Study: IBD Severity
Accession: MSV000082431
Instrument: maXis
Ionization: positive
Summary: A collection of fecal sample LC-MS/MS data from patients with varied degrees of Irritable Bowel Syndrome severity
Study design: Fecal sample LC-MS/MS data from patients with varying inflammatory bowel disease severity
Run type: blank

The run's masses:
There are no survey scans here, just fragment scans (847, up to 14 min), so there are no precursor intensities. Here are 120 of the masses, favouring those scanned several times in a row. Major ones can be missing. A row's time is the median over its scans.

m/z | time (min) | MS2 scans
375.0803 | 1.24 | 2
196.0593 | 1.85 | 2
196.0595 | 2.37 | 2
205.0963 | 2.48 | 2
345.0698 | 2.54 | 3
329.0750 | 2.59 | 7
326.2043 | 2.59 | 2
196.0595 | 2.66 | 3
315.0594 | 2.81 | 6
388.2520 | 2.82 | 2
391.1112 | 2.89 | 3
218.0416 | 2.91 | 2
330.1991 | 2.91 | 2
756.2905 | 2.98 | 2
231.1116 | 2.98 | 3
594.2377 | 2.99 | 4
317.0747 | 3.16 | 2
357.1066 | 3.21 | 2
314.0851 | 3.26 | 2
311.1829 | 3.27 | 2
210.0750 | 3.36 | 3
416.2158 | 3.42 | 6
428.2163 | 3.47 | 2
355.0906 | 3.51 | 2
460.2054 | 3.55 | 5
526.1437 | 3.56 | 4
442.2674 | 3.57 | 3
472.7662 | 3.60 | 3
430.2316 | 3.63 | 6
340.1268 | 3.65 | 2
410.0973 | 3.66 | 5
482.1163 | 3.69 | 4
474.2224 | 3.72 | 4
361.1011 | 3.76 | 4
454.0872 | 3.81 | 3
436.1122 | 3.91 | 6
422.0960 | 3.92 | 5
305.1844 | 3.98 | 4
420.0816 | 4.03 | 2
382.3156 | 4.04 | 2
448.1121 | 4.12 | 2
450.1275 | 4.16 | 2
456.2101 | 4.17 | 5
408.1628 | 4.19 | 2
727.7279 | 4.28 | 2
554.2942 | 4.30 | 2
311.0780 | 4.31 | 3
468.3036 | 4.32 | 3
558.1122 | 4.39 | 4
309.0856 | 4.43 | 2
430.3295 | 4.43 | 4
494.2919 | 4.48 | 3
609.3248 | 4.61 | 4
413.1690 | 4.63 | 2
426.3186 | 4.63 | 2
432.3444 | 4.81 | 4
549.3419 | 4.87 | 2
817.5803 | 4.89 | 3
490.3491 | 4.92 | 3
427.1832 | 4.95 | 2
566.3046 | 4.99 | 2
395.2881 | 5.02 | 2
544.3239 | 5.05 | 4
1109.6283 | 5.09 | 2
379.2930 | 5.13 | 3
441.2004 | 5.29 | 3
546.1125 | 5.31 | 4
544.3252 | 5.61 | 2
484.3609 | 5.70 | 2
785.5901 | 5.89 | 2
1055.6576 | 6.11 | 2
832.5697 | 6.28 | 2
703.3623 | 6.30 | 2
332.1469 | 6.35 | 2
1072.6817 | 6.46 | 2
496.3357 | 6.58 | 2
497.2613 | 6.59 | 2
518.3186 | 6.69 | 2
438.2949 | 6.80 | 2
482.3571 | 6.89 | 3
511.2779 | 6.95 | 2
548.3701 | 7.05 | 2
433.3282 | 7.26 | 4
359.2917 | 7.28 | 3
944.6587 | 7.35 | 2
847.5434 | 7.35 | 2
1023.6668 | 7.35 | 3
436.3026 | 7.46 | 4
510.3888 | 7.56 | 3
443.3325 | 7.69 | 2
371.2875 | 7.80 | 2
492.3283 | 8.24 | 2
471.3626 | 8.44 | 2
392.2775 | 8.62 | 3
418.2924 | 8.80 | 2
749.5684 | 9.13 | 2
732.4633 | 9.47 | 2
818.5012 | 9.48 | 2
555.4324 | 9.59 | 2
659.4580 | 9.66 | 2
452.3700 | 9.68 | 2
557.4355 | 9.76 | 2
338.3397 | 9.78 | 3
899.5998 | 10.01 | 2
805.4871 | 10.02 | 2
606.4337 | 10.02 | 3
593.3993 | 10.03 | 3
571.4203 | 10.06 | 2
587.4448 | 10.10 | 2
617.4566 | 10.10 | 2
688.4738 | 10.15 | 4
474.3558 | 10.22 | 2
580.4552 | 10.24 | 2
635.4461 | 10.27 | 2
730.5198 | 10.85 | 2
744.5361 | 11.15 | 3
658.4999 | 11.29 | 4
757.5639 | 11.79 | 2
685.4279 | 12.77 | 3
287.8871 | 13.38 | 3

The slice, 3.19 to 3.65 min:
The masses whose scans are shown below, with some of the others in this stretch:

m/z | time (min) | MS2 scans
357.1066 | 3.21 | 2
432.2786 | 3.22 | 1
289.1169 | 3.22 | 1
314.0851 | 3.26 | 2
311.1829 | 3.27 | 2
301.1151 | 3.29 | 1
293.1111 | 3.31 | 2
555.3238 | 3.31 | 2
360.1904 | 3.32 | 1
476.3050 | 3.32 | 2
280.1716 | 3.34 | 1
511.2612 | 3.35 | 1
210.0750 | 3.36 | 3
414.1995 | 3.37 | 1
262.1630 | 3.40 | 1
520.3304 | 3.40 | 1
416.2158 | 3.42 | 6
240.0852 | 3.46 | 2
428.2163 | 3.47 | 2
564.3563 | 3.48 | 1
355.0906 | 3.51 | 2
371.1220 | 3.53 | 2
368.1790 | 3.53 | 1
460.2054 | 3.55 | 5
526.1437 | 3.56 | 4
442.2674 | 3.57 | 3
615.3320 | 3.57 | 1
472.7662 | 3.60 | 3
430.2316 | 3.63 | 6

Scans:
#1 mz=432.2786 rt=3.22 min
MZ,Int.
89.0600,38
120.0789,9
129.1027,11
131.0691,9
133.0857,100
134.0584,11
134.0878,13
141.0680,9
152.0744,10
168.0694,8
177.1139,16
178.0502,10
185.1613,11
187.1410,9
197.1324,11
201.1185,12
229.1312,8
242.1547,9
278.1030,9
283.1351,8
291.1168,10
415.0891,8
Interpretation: Low-mass fragments fit 129.1027 C6H13N2O+, 89.0600 C4H9O2+. Tentative formulas, best first: C19H38N5O6+, score 0.09.

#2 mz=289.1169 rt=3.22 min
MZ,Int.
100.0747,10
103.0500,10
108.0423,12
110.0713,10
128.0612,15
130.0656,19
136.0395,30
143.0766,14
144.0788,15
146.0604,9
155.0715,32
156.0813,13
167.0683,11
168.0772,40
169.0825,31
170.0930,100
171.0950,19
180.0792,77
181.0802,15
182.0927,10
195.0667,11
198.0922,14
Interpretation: C15H17N2O4+; most likely C15H16N2O4 as [M+H]+. No structure assigned. Estimated probability 0.88.
Chance of each structure for C15H16N2O4 [M+H]+:
- O=C(O)CCC1NC(C(=O)O)Cc2c1[nH]c1ccccc21, p=0.39
- O=C(O)CCC1(C(=O)O)NCCc2c1[nH]c1ccccc21, p=0.08
- none of these, p=0.53
Peaks:
- 100.0747: C5H10NO+
- 103.0500: C3H7N2O2+
- 128.0612: C10H8+•
- 130.0656: C9H8N+
- 136.0395: C7H6NO2+
- 146.0604: C9H8NO+
- 155.0715: C11H9N+•
- 156.0813: C11H10N+
- 168.0772: C9H12O3+•
- 180.0792: C13H10N+
- 195.0667: C13H9NO+•

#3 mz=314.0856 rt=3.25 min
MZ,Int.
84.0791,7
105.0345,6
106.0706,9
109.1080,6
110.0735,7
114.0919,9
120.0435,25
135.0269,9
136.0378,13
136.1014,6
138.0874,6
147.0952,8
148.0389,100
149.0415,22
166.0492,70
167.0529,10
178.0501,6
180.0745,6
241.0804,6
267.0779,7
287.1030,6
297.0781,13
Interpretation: Ion formula probably C13H16NO8+. Estimated probability 0.55.
Peaks:
- 114.0919: C6H12NO+
- 120.0435: C7H6NO+
- 136.0378: C7H6NO2+
- 148.0389: C8H6NO2+
- 166.0492: C8H8NO3+
- 178.0501: C9H8NO3+

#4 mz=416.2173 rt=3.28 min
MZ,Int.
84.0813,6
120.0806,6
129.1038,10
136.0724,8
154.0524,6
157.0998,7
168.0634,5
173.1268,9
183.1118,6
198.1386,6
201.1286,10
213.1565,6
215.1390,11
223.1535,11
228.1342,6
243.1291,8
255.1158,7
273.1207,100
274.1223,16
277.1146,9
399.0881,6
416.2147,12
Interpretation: Low-mass fragments fit 120.0806 C8H10N+, 84.0813 C5H10N+.

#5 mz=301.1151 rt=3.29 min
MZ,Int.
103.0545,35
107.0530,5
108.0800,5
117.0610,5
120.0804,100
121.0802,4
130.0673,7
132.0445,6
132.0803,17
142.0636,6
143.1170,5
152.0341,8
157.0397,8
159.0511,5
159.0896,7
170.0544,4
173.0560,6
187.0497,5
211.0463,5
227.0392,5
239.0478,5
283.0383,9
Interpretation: Low-mass fragments fit 132.0803 C9H10N+, 120.0804 C8H10N+, 103.0545 C8H7+. Tentative formulas, best first: C16H17N2O4+, score 0.18.

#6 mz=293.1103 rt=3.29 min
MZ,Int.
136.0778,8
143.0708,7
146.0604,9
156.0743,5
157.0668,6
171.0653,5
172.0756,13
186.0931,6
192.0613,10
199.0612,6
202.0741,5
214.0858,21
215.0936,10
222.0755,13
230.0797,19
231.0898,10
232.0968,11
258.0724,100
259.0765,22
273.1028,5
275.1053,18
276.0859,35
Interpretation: Ion formula probably C14H17N2O5+.

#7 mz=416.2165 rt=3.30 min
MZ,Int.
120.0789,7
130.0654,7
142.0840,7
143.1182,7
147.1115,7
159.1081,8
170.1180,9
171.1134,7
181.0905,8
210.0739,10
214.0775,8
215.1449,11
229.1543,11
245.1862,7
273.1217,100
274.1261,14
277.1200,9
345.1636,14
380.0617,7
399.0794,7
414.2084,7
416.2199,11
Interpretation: Low-mass fragments fit 170.1180 C9H16NO2+, 147.1115 C6H15N2O2+, 143.1182 C7H15N2O+, 130.0654 C9H8N+.

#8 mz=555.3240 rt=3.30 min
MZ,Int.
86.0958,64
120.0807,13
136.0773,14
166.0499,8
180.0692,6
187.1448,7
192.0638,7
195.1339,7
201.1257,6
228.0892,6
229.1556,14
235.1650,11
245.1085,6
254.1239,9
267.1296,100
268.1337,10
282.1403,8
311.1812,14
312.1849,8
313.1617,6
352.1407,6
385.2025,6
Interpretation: Low-mass fragments fit 120.0807 C8H10N+, 86.0958 C5H12N+.

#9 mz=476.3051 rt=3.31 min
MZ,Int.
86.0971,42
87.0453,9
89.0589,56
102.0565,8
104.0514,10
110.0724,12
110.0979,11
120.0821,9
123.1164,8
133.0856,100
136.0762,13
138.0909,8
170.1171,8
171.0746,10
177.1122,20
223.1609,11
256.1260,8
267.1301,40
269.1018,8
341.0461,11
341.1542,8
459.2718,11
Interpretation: Ion formula probably C20H46NO11+. Estimated probability 0.74.
Peaks:
- 89.0589: C4H9O2+
- 123.1164: C9H15+
- 133.0856: C6H13O3+
- 170.1171: C9H16NO2+
- 177.1122: C8H17O4+

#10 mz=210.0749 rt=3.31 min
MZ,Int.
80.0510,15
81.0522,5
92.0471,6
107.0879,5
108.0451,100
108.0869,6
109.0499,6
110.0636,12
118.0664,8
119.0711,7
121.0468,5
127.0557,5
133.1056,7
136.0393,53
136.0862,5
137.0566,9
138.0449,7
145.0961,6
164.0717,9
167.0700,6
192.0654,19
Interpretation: Losses from the precursor: H2O to 192.0654. Tentative formulas, best first: C10H12NO4+, score 0.96. If right, neutral C10H11NO4, [M+H]+. If C10H12NO4+: peaks explained: 192.0654 C10H10NO3+, 167.0700 C9H11O3+, 136.0393 C7H6NO2+, 108.0451 C6H6NO+.

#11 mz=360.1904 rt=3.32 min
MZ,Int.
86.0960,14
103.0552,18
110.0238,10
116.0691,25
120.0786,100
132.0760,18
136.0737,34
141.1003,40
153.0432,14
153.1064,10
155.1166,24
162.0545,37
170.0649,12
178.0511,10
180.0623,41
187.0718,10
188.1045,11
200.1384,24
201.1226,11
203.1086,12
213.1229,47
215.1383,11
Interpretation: Low-mass fragments fit 116.0691 C5H10NO2+, 110.0238 C5H4NO2+, 86.0960 C5H12N+.

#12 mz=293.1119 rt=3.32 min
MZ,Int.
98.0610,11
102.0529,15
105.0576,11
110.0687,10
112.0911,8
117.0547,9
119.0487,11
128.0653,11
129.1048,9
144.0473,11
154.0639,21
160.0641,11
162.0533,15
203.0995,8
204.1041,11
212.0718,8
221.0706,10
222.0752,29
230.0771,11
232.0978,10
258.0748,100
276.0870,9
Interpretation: Ion formula probably C14H17N2O5+. Estimated probability 0.87.
Peaks:
- 105.0576: C7H7N+•
- 117.0547: C5H9O3+
- 119.0487: C8H7O+
- 154.0639: C11H8N+
- 162.0533: C9H8NO2+
- 221.0706: C14H9N2O+
- 222.0752: C11H12NO4+ (loss of C3H5NO)
- 258.0748: C14H12NO4+ (loss of H2O + NH3)
- 276.0870: C14H14NO5+ (loss of NH3)

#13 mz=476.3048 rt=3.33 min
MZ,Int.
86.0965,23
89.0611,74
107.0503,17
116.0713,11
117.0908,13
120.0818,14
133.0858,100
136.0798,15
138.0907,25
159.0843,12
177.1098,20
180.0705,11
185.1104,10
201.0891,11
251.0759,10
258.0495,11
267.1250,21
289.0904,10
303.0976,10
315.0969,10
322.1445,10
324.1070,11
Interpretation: Ion formula probably C20H46NO11+.

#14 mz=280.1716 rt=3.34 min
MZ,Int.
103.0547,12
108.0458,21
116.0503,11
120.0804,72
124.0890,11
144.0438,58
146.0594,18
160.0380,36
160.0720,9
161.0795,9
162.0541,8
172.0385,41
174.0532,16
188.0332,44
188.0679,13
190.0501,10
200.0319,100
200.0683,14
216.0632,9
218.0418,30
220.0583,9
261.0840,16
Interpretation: Low-mass fragments fit 120.0804 C8H10N+, 103.0547 C8H7+.

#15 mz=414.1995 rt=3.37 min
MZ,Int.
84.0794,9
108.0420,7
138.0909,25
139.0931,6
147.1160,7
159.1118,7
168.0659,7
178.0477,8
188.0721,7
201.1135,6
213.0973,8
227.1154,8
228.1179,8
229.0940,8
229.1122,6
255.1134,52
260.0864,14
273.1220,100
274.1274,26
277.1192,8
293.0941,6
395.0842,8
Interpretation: C22H28N3O5+; most likely C22H27N3O5 as [M+H]+. No structure assigned. Estimated probability 0.78.
Chance of each structure for C22H27N3O5 [M+H]+:
- COc1cc2c(=O)c(C(=O)O)cn(C3CC3)c2c(OC)c1N1CC2CCCNC2C1, p=0.08
- O=C(COC(=O)c1ccc2c(=O)n3c(nc2c1)CCCCCC3)NCC1CCCO1, p=0.04
- none of these, p=0.88
Peaks:
- 84.0794: C5H10N+
- 138.0909: C8H12NO+
- 147.1160: C11H15+
- 159.1118: C7H15N2O2+
- 168.0659: C8H10NO3+
- 227.1154: C14H15N2O+
- 255.1134: C15H15N2O2+
- 273.1220: C15H17N2O3+

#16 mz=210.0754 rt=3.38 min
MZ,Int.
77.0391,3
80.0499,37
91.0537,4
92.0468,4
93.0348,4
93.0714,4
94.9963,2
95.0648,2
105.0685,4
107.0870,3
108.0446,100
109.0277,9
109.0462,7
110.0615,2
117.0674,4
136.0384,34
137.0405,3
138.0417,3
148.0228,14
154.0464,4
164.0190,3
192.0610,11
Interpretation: Tentatively 2-hydroxy-5-(propanoylamino)benzoic acid, CCC(=O)Nc1ccc(O)c(C(=O)O)c1 (C10H11NO4, [M+H]+). Estimated probability 0.59.
Chance of each structure for C10H11NO4 [M+H]+:
- 2-hydroxy-5-(propanoylamino)benzoic acid, CCC(=O)Nc1ccc(O)c(C(=O)O)c1, p=0.59
- none of these, p=0.41
Peaks:
- 80.0499: C5H6N+
- 105.0685: C8H9+
- 108.0446: C6H6NO+
- 109.0277: C6H5O2+
- 136.0384: C7H6NO2+ (loss of C3H6O2)

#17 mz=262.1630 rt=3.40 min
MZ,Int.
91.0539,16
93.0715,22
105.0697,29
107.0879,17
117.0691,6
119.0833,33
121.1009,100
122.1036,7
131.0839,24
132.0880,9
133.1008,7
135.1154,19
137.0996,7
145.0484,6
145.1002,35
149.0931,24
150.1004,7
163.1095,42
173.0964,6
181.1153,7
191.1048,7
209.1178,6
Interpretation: Ion formula probably C12H24NO5+. Estimated probability 0.80.
Peaks:
- 91.0539: C7H7+
- 105.0697: C8H9+
- 117.0691: C9H9+
- 121.1009: C9H13+
- 131.0839: C10H11+
- 133.1008: C10H13+
- 135.1154: C10H15+
- 145.0484: C6H9O4+
- 145.1002: C11H13+
- 173.0964: C12H13O+
- 191.1048: C12H15O2+
- 209.1178: C12H17O3+ (loss of 2 H2O + NH3)

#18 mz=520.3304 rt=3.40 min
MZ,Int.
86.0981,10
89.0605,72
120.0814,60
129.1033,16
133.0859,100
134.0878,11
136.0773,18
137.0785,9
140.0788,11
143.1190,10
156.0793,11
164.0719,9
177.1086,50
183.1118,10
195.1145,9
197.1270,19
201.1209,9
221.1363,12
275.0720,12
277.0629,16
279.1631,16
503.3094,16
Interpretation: The ion is C22H50NO12+. Estimated probability 0.98. Class: Organooxygen compounds.
Peaks:
- 89.0605: C4H9O2+
- 133.0859: C6H13O3+
- 156.0793: C11H10N+
- 195.1145: C15H15+
- 221.1363: C10H21O5+

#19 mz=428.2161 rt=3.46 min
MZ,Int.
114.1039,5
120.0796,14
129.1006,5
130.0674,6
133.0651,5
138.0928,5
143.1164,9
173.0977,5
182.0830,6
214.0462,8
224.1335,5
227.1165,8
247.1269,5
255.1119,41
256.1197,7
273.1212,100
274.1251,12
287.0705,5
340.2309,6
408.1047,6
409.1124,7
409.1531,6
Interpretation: C23H30N3O5+; most likely C23H29N3O5 as [M+H]+. No structure assigned. Estimated probability 0.78.
Peaks:
- 120.0796: C8H10N+
- 129.1006: C6H13N2O+
- 133.0651: C9H9O+
- 143.1164: C7H15N2O+
- 214.0462: C7H8N3O5+
- 227.1165: C14H15N2O+
- 247.1269: C10H19N2O5+
- 255.1119: C15H15N2O2+
- 273.1212: C15H17N2O3+

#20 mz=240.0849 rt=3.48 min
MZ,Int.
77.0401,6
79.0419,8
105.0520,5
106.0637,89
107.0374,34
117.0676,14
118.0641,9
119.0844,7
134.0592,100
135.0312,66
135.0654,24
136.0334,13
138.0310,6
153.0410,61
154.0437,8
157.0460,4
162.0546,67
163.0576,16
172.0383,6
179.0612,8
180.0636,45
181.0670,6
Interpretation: C11H14NO5+; most likely C11H13NO5 as [M+H]+. No structure assigned. Estimated probability 0.96. Class: Carboxylic acids and derivatives.
Peaks:
- 106.0637: C7H8N+
- 118.0641: C8H8N+
- 119.0844: C9H11+
- 134.0592: C8H8NO+
- 135.0312: C7H5NO2+•
- 153.0410: C7H7NO3+•
- 162.0546: C9H8NO2+ (loss of C2H6O3)
- 172.0383: C10H6NO2+
- 180.0636: C9H10NO3+ (loss of C2H4O2)

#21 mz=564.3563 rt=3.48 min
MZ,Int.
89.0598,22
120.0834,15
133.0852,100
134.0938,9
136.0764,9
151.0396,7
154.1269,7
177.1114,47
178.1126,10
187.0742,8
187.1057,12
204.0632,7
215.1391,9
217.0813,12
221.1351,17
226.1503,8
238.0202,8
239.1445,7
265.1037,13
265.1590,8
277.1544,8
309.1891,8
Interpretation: [M+NH4]+ of C24H50O13, probably dodecaethylene glycol, OCCOCCOCCOCCOCCOCCOCCOCCOCCOCCOCCOCCO. Estimated probability 0.82.
Chance of each structure for C24H50O13 [M+NH4]+:
- dodecaethylene glycol, OCCOCCOCCOCCOCCOCCOCCOCCOCCOCCOCCOCCO, p=0.82
- none of these, p=0.18
Peaks:
- 89.0598: C4H9O2+ from *CCOCCO
- 133.0852: C6H13O3+ from *CCOCCOCCO
- 151.0396: C8H7O3+
- 177.1114: C8H17O4+ from *CCOCCOCCOCCO
- 187.0742: C12H11O2+
- 204.0632: C11H10NO3+
- 238.0202: C6H8NO9+
- 265.1590: C19H21O+
- 309.1891: C14H29O7+ from *CCOCCOCCOCCOCCOCCOCCO

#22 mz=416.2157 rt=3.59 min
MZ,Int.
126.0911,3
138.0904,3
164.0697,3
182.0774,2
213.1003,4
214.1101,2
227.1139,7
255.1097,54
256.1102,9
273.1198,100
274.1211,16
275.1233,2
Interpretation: Ion formula probably C22H30N3O5+. Much of the strong signal is not assigned to this ion.

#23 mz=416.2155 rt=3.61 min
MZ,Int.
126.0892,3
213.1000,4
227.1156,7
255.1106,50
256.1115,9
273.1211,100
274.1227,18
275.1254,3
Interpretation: Ion formula probably C22H30N3O5+. Estimated probability 0.62.
Peaks:
- 213.1000: C13H13N2O+
- 227.1156: C14H15N2O+
- 255.1106: C15H15N2O2+
- 273.1211: C15H17N2O3+

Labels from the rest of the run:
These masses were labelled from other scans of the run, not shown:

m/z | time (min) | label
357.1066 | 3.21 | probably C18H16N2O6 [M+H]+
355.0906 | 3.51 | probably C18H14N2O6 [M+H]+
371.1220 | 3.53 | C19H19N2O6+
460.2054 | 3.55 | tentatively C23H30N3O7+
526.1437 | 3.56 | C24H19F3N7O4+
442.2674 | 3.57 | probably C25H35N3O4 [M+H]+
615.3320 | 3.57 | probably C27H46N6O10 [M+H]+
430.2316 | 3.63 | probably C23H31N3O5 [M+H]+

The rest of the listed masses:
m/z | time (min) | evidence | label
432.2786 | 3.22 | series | probably an ethoxylated polymer, one of a series with steps of C2H4O
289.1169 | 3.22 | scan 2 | probably C15H16N2O4 [M+H]+
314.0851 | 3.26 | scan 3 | tentatively C13H16NO8+
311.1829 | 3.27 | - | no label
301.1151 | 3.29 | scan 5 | no label
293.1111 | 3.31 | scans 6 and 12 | tentatively C14H17N2O5+
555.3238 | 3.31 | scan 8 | no label
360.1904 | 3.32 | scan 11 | no label
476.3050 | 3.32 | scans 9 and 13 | tentatively C20H46NO11+, in a PEG-type series, so probably a contaminant
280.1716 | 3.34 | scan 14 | no label
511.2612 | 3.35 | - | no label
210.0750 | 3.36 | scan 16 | tentatively 2-hydroxy-5-(propanoylamino)benzoic acid, C10H11NO4 [M+H]+
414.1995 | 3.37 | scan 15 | probably C22H27N3O5 [M+H]+
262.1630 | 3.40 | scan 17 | tentatively C12H24NO5+
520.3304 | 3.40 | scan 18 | C22H50NO12+, in a PEG-type series, so probably a contaminant
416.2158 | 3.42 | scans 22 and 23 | tentatively C22H30N3O5+ (the spectrum may be mixed)
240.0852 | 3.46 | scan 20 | probably C11H13NO5 [M+H]+
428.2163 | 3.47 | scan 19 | probably C23H29N3O5 [M+H]+
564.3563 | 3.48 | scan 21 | likely dodecaethylene glycol, C24H50O13 [M+NH4]+, usually a lab contaminant
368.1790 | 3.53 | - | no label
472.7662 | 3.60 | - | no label